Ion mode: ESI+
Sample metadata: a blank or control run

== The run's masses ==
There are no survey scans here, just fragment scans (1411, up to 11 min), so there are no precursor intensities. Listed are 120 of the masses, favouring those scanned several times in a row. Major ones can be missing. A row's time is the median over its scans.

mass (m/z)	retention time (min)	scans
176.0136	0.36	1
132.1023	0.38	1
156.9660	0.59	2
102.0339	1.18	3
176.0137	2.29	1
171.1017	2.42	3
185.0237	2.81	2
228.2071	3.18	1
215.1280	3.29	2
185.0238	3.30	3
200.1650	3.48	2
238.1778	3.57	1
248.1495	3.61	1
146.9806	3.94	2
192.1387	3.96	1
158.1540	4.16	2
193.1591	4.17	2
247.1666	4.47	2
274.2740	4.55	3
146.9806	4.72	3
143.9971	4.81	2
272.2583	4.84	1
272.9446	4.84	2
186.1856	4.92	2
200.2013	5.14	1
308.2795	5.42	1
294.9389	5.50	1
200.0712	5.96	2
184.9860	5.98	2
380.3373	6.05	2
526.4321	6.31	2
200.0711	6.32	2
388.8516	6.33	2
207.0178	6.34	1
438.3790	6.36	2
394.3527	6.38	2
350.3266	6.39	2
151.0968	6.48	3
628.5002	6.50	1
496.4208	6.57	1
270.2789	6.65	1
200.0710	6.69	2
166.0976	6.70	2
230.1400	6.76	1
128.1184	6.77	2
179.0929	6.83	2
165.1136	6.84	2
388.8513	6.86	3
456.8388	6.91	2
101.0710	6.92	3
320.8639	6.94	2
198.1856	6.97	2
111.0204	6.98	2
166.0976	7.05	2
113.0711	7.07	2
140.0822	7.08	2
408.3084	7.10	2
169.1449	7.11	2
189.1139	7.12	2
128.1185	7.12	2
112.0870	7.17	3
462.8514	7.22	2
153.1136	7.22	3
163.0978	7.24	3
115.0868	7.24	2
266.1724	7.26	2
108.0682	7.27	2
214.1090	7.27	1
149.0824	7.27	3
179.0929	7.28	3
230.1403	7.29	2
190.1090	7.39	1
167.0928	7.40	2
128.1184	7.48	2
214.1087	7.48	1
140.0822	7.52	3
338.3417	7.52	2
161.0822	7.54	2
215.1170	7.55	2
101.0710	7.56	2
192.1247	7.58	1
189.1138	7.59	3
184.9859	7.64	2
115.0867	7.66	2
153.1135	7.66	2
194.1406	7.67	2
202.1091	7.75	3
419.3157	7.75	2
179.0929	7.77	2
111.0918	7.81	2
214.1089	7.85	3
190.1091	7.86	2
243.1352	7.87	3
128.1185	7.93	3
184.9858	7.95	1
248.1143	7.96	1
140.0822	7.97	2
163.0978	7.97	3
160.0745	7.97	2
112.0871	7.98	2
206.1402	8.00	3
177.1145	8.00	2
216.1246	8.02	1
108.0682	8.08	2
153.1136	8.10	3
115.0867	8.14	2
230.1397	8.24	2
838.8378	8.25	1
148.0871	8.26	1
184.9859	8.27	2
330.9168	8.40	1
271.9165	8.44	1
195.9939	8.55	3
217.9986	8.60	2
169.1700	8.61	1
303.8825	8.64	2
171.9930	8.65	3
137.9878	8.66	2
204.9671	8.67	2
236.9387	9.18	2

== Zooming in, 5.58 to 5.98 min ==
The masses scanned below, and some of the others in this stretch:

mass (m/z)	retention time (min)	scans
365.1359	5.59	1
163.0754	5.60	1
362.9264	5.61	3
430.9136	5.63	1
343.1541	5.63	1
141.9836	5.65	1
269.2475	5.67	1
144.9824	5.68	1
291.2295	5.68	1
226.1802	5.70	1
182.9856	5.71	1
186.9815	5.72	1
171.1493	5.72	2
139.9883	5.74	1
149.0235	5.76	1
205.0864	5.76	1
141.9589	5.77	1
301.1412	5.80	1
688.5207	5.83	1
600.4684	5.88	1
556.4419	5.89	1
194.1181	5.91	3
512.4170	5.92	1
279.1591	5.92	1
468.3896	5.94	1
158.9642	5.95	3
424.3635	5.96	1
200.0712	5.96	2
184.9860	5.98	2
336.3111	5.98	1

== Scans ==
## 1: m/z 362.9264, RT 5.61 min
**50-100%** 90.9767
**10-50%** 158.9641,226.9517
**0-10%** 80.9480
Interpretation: Reads as salt cluster ion.

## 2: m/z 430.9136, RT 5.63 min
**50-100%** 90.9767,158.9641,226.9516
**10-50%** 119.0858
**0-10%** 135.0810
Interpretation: Reads as salt cluster ion.

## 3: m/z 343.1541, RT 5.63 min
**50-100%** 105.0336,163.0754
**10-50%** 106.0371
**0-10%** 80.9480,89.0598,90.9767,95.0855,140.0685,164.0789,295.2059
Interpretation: Likely formula C20H22O5 ([M+H]+, ion C20H23O5+). This scan alone may not settle the call.
Ranked candidates for C20H22O5 [M+H]+: Di(propylene glycol) dibenzoate, CC(COCC(C)OC(=O)c1ccccc1)OC(=O)c1ccccc1, p=25%; 2-(2-benzoyloxypropoxy)propyl benzoate, CC(COC(=O)c1ccccc1)OCC(C)OC(=O)c1ccccc1, p=17%; 3-(3-benzoyloxypropoxy)propyl benzoate, O=C(OCCCOCCCOC(=O)c1ccccc1)c1ccccc1, p=7%; none of these, p=51%

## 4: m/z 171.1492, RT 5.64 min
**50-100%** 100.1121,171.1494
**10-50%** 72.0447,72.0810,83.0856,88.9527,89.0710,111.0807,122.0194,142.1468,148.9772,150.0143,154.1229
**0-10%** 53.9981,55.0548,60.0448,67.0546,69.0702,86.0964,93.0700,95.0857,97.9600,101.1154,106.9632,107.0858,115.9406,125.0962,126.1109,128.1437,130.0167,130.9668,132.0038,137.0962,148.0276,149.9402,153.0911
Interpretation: Losses from the precursor: NH3 to 154.1229. Peaks explained: 100.1121 C6H14N+, 89.0710 C3H9N2O+. Likely formula C9H18N2O ([M+H]+, ion C9H19N2O+).

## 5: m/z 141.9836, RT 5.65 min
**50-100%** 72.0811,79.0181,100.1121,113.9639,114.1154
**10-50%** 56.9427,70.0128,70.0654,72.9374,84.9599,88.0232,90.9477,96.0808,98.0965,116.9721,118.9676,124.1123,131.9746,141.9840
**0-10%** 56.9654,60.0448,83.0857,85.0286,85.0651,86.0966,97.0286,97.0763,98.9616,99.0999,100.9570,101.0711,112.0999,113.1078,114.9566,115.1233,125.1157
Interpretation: By mass alone: 79.0181 C5H3O+. No confident formula. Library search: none.

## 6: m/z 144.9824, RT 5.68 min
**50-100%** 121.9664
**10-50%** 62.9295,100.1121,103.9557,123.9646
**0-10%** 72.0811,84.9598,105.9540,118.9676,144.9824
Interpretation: Reads as inorganic or metal-containing ion.

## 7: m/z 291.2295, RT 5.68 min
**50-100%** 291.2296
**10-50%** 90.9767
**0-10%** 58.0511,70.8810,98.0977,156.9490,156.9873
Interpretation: Ion formula probably C17H32NaO2+. Another ion of the same compound would help confirm this.

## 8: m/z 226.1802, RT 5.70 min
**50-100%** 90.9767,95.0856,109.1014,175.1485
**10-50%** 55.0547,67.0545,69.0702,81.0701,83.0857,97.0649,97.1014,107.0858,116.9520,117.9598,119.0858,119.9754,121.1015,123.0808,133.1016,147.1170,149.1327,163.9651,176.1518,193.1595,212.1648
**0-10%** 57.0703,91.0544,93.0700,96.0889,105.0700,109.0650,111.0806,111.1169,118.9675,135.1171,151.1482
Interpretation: Fragment formulas: 109.1014 C8H13+, 95.0856 C7H11+, 83.0857 C6H11+. Ion formula probably C13H24NO2+.

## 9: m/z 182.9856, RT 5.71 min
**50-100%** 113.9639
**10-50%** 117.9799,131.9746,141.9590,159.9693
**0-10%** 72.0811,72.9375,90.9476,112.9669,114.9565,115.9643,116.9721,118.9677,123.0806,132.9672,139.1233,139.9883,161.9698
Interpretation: Reads as inorganic or metal-containing ion.

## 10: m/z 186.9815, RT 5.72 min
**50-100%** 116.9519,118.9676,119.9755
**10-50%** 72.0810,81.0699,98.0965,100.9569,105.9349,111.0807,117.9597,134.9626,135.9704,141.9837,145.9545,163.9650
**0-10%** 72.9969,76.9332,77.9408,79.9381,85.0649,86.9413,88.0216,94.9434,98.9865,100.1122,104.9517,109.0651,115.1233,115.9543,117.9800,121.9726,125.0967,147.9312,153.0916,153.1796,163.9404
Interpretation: Reads as inorganic or metal-containing ion.

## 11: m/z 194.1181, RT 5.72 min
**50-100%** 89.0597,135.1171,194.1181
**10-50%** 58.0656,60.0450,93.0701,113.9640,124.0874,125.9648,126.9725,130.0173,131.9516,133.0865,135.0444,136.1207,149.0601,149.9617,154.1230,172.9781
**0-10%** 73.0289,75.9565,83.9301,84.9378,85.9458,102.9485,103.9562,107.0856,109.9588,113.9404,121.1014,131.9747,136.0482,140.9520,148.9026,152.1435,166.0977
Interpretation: Losses from the precursor: C2H7N to 149.0601, C3H9N to 135.0444. Ion formula probably C11H16NO2+. This scan alone may not settle the call.
Ranked candidates: (3-carboxyphenyl)methyl-trimethylazanium, C[N+](C)(C)Cc1cccc(C(=O)O)c1 as [M]+, p=24%; (4-carboxyphenyl)methyl-trimethylazanium, C[N+](C)(C)Cc1ccc(C(=O)O)cc1 as [M]+, p=13%; 1,3-Benzodioxolylbutanamine, CCC(N)Cc1ccc2c(c1)OCO2 as [M+H]+, p=5%; none of these, p=58%

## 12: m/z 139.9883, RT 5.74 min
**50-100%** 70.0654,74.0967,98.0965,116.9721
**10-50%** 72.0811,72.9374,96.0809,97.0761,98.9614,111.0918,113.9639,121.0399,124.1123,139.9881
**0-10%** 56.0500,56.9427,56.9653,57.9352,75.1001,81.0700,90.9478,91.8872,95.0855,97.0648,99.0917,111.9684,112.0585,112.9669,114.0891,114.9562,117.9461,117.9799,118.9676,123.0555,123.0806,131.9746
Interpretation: Reads as inorganic or metal-containing ion.

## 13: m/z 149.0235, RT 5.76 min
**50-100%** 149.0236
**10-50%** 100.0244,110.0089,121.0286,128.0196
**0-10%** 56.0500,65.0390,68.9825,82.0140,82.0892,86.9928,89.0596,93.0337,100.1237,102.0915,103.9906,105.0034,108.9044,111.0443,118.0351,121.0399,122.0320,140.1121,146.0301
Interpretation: Losses from the precursor: CO to 121.0286. Fragment formulas: 121.0286 C7H5O2+, 93.0337 C6H5O+, 65.0390 C5H5+. Ion formula C8H5O3+; adduct and structure open.

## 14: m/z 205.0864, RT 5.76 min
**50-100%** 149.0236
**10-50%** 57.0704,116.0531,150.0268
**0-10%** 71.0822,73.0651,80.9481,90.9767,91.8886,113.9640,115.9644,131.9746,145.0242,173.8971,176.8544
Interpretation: Losses from the precursor: C4H8 to 149.0236. Assigned ions: 149.0236 C8H5O3+, 57.0704 C4H9+. Ion formula probably C12H13O3+.
Ranked candidates for C12H14O4 [M+H-H2O]+: Diethyl phthalate, CCOC(=O)c1ccccc1C(=O)OCC, p=21%; Monobutyl phthalate, CCCCOC(=O)c1ccccc1C(=O)O, p=6%; none of these, p=73%

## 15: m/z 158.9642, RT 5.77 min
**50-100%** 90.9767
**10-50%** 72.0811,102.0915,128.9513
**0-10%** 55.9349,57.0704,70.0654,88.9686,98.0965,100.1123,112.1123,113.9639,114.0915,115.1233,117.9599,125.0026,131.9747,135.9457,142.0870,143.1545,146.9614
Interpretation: No confident formula. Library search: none.

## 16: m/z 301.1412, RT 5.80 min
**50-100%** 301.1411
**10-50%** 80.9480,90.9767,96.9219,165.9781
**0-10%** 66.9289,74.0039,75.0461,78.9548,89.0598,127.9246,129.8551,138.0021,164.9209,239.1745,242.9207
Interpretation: Ion formula probably C16H22NaO4+. This scan alone may not settle the call.

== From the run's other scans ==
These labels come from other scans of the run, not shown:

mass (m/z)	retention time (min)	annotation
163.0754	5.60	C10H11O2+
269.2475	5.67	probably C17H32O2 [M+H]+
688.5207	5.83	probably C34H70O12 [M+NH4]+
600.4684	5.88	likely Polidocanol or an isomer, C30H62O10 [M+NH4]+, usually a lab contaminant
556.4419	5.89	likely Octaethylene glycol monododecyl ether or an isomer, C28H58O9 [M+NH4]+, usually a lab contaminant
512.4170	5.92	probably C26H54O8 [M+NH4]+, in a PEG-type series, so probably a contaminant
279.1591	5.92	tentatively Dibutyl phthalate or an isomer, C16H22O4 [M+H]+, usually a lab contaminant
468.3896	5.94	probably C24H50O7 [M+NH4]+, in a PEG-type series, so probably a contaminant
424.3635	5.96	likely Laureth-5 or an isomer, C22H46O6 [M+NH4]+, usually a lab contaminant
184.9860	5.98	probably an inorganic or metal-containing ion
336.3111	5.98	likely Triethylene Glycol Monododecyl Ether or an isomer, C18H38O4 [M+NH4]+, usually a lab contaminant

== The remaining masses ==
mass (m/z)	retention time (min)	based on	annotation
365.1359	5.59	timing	probably [M+Na]+ of the molecule that gives 343.1541 (C20H22O5)
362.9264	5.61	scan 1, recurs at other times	probably a salt cluster ion (perhaps background, or a peak's tail)
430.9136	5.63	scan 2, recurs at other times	probably a salt cluster ion (perhaps background, or a peak's tail)
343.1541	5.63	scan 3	probably C20H22O5 [M+H]+
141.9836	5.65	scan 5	unassigned
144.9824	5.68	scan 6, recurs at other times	probably an inorganic or metal-containing ion (perhaps background, or a peak's tail)
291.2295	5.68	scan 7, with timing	probably [M+Na]+ of the molecule that gives 269.2475 (C17H32O2)
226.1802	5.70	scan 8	tentatively C13H24NO2+
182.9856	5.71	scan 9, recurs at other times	probably an inorganic or metal-containing ion (perhaps background, or a peak's tail)
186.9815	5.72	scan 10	probably an inorganic or metal-containing ion
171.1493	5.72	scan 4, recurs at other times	probably C9H18N2O [M+H]+ (perhaps background, or a peak's tail)
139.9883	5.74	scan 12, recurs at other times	probably an inorganic or metal-containing ion (perhaps background, or a peak's tail)
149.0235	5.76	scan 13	probably C8H5O3+
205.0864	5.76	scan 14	tentatively C12H13O3+
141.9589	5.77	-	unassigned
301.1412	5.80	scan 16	tentatively C16H22NaO4+
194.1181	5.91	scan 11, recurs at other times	tentatively C11H16NO2+ (perhaps background, or a peak's tail)
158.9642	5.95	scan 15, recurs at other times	unassigned (perhaps background, or a peak's tail)
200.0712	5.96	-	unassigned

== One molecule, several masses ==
- At 5.63 min, 2 masses probably come from one molecule, C20H22O5: 343.1541 [M+H]+ and 365.1359 [M+Na]+.
- At 5.67 min, 2 masses probably come from one molecule, C17H32O2: 269.2475 [M+H]+ and 291.2295 [M+Na]+.